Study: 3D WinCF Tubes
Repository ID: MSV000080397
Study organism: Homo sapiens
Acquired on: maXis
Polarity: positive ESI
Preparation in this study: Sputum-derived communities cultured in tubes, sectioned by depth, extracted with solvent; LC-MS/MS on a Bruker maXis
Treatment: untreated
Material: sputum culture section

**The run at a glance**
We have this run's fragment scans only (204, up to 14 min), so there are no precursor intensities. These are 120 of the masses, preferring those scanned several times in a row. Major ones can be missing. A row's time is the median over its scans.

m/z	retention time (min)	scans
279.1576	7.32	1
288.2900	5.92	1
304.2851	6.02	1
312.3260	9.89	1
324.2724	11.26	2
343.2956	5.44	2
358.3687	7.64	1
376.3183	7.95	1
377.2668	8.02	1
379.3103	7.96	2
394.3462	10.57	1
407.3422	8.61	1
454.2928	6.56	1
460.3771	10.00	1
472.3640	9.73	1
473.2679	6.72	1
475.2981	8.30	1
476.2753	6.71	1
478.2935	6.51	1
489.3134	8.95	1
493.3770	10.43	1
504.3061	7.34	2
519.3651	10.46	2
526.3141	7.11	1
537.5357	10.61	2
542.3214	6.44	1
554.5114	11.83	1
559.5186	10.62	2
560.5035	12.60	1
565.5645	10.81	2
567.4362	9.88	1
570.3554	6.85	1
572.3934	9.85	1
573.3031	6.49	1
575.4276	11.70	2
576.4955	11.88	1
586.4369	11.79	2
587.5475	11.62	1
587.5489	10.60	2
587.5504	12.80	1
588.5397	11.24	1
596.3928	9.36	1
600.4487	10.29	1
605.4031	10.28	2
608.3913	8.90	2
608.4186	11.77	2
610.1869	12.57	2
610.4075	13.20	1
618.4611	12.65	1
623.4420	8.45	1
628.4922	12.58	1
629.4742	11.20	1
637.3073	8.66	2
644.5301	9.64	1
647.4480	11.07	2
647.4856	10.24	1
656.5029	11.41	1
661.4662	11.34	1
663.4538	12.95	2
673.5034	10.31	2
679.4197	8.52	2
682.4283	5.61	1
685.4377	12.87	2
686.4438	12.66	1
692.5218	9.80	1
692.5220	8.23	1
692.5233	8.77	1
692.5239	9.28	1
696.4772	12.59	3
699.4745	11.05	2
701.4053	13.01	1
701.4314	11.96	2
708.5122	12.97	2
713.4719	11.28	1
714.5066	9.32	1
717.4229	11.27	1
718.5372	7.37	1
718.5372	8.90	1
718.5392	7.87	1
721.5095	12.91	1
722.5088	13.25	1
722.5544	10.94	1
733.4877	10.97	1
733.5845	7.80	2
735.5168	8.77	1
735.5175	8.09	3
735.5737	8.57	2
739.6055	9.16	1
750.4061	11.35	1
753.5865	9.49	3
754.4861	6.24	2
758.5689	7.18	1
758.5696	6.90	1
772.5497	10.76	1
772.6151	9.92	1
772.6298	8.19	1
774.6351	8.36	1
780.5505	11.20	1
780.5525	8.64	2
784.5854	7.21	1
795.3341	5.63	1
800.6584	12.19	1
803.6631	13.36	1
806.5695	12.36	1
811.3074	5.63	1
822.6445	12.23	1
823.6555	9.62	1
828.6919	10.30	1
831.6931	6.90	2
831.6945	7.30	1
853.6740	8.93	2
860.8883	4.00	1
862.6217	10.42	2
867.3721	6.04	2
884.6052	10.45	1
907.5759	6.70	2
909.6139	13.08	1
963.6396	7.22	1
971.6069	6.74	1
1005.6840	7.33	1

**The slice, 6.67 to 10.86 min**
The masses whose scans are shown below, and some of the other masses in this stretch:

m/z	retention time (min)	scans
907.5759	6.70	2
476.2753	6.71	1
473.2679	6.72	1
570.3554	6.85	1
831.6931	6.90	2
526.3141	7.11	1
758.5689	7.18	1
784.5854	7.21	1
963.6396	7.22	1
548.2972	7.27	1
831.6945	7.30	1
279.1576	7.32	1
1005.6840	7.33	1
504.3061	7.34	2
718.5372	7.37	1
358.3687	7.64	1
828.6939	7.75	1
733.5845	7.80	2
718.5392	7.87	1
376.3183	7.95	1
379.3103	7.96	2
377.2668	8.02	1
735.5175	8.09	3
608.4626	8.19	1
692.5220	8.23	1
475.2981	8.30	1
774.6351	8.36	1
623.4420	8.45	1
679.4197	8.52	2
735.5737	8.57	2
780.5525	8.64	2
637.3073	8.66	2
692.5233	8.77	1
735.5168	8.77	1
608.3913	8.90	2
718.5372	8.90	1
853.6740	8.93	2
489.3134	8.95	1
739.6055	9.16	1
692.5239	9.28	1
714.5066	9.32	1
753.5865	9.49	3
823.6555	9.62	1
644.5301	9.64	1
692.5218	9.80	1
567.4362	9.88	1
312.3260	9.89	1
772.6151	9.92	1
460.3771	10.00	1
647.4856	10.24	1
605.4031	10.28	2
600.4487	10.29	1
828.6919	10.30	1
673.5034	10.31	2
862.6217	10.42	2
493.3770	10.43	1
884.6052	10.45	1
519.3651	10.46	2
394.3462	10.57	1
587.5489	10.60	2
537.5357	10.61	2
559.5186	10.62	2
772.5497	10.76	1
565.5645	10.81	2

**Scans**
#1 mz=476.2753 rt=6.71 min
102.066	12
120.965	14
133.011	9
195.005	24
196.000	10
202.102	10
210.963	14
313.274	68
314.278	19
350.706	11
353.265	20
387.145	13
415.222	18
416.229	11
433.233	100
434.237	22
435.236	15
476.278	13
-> Likely the lipid LPE 16:0 (C21H44NO7P, [M+Na]+).
Annotated peaks:
313.274: C19H37O3+
353.265: C19H38NaO4+
415.222: C19H37NaO6P+ (loss of C2H7NO)
433.233: C19H39NaO7P+ (loss of C2H5N)
476.278: precursor

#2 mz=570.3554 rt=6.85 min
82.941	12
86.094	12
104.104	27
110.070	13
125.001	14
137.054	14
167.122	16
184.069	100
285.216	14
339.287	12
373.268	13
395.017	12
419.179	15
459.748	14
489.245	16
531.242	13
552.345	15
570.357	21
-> Ion formula C30H53NO7P+; adduct and structure open. Much of the strong signal is not assigned to this ion.

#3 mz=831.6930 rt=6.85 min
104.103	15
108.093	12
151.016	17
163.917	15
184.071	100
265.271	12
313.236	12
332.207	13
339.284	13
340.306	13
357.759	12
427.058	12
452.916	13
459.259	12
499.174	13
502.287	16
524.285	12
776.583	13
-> Tentative composition C47H96N2O7P+.

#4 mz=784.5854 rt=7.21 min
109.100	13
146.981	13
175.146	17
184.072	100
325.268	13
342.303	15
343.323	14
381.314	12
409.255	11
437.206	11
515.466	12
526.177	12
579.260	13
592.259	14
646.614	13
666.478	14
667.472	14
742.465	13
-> Ion C44H83NO8P+, likely [M+H]+ of C44H82NO8P; structure open. Likely class: Glycerophospholipids.
Annotated peaks:
109.100: C8H13+
515.466: C31H63O5+
646.614: C42H80NO3+
667.472: C38H68O7P+

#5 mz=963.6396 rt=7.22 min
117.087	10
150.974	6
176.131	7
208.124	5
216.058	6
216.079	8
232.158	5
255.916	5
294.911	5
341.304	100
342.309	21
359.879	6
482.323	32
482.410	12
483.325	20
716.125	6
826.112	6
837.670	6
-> Tentative composition C46H97N2O14P2+. This scan alone may not settle the call.

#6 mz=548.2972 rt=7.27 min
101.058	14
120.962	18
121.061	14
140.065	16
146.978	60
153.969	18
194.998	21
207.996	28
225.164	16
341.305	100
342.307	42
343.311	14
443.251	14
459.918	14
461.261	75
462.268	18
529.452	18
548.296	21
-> Tentatively the lipid LPS 18:0 (C24H48NO9P, [M+Na]+).
Annotated peaks:
101.058: C5H9O2+
121.061: C6H10NaO+
207.996: C3H8NNaO6P+
225.164: C17H21+
341.305: C21H41O3+
548.296: precursor

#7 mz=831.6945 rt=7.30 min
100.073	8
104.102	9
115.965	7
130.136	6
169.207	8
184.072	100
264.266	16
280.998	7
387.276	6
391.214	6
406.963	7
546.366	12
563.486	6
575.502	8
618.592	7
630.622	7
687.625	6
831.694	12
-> Tentative composition C47H96N2O7P+.
Annotated peaks:
264.266: C18H34N+
831.694: precursor

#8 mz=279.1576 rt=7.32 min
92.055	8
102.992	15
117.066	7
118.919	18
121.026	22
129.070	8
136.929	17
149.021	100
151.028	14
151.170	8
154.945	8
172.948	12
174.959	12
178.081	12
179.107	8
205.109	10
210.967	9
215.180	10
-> Ion C16H23O4+, likely [M+H]+ of C16H22O4; structure open. Much of the strong signal is not assigned to this ion.

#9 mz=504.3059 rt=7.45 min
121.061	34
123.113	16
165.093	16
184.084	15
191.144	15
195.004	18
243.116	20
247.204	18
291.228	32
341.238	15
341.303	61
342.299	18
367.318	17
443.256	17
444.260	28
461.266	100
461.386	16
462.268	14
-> Likely the lipid LPE 18:0 (C23H48NO7P, [M+Na]+).
Annotated peaks:
121.061: C6H10NaO+
191.144: C13H19O+
291.228: C17H32NaO2+
341.303: C21H41O3+
342.299: C20H40NO3+
367.318: C21H44NaO3+
443.256: C21H41NaO6P+ (loss of C2H7NO)
461.266: C21H43NaO7P+ (loss of C2H5N)

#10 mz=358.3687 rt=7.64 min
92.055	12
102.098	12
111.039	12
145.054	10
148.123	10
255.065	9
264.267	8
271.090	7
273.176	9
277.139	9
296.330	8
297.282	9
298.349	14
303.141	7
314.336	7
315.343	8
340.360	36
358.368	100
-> Tentative composition C22H48NO2+.

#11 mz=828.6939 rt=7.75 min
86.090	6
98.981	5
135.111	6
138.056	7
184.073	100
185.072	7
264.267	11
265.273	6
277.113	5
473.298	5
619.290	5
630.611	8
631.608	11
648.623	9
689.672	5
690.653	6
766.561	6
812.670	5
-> Formula: undetermined. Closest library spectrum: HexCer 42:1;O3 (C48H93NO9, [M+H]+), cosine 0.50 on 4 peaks; too weak to name it.

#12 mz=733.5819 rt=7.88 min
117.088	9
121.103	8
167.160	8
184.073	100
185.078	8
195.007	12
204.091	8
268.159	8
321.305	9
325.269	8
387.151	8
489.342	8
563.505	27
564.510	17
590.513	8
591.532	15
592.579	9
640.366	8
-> Tentatively the lipid PC O-32:2 (C40H78NO7P, [M+NH4]+). This scan alone may not settle the call.
Annotated peaks:
489.342: C25H50N2O5P+
590.513: C37H68NO4+

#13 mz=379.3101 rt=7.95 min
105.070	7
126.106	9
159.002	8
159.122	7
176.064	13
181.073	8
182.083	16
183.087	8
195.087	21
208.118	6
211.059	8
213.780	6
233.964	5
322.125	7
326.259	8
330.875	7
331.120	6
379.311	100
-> By mass alone: 159.122 C6H15N4O+, 105.070 C8H9+. Formula: undetermined. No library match.

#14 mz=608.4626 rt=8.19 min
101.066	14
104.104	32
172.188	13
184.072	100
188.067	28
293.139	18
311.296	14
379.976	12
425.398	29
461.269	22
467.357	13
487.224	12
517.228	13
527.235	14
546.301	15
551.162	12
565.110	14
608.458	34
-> Ion C32H67NO7P+, likely [M+H]+ of C32H66NO7P; structure open.

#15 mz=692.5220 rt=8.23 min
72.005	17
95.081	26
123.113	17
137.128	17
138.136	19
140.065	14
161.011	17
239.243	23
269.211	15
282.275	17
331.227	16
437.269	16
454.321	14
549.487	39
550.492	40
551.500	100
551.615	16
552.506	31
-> Ion formula C37H75NO8P+; adduct and structure open.

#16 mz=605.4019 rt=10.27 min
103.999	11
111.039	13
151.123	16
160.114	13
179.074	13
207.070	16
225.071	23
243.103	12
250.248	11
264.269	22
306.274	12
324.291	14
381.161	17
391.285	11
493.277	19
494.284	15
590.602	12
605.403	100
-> Tentative composition C33H58NaO8+. This scan alone may not settle the call.

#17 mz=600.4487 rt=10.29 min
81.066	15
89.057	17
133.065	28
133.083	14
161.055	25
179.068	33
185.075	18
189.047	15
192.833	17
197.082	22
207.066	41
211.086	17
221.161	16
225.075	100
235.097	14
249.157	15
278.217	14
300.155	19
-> Tentative composition C33H62NO8+. This scan alone may not settle the call.

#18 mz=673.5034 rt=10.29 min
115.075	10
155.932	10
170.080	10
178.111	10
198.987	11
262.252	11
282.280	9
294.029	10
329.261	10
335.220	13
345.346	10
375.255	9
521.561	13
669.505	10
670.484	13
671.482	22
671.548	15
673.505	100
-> Tentative composition C39H70NaO7+. Another ion of the same compound would help confirm this.

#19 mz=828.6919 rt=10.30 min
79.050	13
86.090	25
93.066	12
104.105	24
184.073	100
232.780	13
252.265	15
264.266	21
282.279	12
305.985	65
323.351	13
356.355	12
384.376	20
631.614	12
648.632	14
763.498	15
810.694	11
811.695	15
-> Precursor loses C6H12O6 to 648.632. By mass alone: 104.105 C5H14NO+. Formula: undetermined. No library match.

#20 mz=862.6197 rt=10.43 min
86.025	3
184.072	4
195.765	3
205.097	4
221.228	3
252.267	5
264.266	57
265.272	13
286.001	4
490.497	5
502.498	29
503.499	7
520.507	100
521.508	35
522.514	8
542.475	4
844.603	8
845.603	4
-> Tentatively the lipid Hex2Cer 34:1;O2 (C46H87NO13, [M+H]+).
Annotated peaks:
252.267: C17H34N+
264.266: C18H34N+
490.497: C33H64NO+
502.498: C34H64NO+
520.507: C34H66NO2+

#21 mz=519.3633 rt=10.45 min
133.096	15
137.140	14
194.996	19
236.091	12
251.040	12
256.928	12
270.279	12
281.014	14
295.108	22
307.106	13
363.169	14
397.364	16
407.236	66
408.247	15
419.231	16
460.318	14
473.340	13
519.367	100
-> Tentative composition C29H52NaO6+. This scan alone may not settle the call.

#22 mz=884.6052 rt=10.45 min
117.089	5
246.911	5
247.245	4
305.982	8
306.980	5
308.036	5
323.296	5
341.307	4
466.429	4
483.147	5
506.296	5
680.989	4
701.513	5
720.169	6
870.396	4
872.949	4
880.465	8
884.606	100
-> Elutes with scan 20, and together they fit one molecule, C46H87NO13, as [M+H]+ there and [M+Na]+ here. So this ion is probably C46H87NNaO13+.

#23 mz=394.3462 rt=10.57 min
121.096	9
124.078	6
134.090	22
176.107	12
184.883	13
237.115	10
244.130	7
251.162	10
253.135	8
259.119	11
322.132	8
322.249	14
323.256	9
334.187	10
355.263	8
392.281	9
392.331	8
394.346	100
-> Ion formula C28H44N+; adduct and structure open. This scan alone may not settle the call.

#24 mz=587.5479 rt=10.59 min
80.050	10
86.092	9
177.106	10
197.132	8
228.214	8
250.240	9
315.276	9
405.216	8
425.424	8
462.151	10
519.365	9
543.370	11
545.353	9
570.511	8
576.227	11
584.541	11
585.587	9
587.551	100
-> Ion formula C36H72N2NaO2+; adduct and structure open. Another ion of the same compound would help confirm this.

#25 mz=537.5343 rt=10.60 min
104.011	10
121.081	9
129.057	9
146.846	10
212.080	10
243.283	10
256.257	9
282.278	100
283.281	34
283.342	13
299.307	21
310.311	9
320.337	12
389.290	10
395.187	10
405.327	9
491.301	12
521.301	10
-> Tentative composition C34H69N2O2+.

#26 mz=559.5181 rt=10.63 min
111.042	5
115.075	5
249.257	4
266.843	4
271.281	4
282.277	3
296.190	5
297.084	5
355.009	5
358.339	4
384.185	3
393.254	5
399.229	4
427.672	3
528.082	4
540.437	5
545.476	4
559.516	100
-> Tentative composition C34H68N2NaO2+. Another ion of the same compound would help confirm this.

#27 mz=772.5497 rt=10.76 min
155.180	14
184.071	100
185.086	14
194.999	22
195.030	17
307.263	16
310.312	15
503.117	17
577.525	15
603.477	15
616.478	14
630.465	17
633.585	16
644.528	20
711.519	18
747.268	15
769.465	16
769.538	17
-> Tentative composition C42H79NO9P+.
Annotated peaks:
155.180: C11H23+
307.263: C20H35O2+
577.525: C34H74O4P+
630.465: C31H69NO9P+

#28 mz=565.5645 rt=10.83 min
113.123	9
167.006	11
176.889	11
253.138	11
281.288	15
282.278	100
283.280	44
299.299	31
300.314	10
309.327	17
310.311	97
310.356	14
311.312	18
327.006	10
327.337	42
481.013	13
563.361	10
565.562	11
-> Tentative composition C36H73N2O2+.
Annotated peaks:
282.278: C18H36NO+
309.327: C20H41N2+
310.311: C20H40NO+
327.337: C20H43N2O+
565.562: precursor
Candidates for C36H72N2O2 [M+H]+, with the chance of each:
N-[2-(hexadecanoylamino)ethyl]octadecanamide, CCCCCCCCCCCCCCCCCC(=O)NCCNC(=O)CCCCCCCCCCCCCCC, p=37%
N-[4-(hexadecanoylamino)butyl]hexadecanamide, CCCCCCCCCCCCCCCC(=O)NCCCCNC(=O)CCCCCCCCCCCCCCC, p=6%
other, p=57%

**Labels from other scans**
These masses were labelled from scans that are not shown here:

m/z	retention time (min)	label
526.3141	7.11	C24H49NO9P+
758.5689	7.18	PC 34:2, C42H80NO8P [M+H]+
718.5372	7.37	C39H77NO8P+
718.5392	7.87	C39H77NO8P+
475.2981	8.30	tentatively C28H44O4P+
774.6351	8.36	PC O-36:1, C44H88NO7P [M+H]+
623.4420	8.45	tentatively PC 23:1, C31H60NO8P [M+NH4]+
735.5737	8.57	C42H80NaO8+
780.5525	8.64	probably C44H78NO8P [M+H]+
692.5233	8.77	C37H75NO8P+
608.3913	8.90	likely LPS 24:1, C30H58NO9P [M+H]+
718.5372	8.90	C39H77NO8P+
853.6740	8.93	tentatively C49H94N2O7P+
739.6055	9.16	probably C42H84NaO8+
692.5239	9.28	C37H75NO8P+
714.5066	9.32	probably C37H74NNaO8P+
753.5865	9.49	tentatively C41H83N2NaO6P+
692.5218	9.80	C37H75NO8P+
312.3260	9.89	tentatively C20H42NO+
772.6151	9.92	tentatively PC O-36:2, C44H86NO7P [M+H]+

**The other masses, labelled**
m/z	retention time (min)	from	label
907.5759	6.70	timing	probably [2M+H]+ of the molecule that gives 476.2753 (likely LPE 16:0)
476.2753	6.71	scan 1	likely LPE 16:0, C21H44NO7P [M+Na]+
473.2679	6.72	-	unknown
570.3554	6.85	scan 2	probably C30H53NO7P+ (the spectrum may be mixed)
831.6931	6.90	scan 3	tentatively C47H96N2O7P+
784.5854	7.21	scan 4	probably C44H82NO8P [M+H]+
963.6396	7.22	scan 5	tentatively C46H97N2O14P2+
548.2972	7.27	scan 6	tentatively LPS 18:0, C24H48NO9P [M+Na]+
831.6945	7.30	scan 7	tentatively C47H96N2O7P+
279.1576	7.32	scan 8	probably C16H22O4 [M+H]+ (the spectrum may be mixed)
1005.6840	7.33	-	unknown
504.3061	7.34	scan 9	likely LPE 18:0, C23H48NO7P [M+Na]+
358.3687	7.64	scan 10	tentatively C22H48NO2+
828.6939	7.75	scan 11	unknown
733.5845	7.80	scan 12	tentatively PC O-32:2, C40H78NO7P [M+NH4]+
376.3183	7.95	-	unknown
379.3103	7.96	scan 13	unknown
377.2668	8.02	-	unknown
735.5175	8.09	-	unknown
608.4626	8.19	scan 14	probably C32H66NO7P [M+H]+
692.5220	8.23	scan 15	probably C37H75NO8P+
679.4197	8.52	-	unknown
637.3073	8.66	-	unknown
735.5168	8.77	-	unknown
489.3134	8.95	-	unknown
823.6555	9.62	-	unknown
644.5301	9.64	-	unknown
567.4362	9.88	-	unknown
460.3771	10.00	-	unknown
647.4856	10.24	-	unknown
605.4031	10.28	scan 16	tentatively C33H58NaO8+
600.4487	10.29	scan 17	tentatively C33H62NO8+
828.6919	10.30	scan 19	unknown
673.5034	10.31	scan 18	tentatively C39H70NaO7+
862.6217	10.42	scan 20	tentatively Hex2Cer 34:1;O2, C46H87NO13 [M+H]+
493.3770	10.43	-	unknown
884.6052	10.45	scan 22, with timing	probably [M+Na]+ of the molecule that gives 862.6217 (tentatively Hex2Cer 34:1;O2)
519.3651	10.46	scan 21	tentatively C29H52NaO6+
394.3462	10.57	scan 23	probably C28H44N+
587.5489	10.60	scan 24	probably C36H72N2NaO2+
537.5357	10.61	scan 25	tentatively C34H69N2O2+
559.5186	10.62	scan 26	tentatively C34H68N2NaO2+
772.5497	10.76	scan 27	tentatively C42H79NO9P+
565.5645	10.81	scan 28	tentatively C36H73N2O2+

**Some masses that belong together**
- At 6.71 min, 2 masses probably come from one molecule, likely LPE 16:0 (C21H44NO7P): 476.2753 [M+Na]+ and 907.5759 [2M+H]+.
- At 10.42 min, 2 masses probably come from one molecule, tentatively Hex2Cer 34:1;O2 (C46H87NO13): 862.6217 [M+H]+ and 884.6052 [M+Na]+.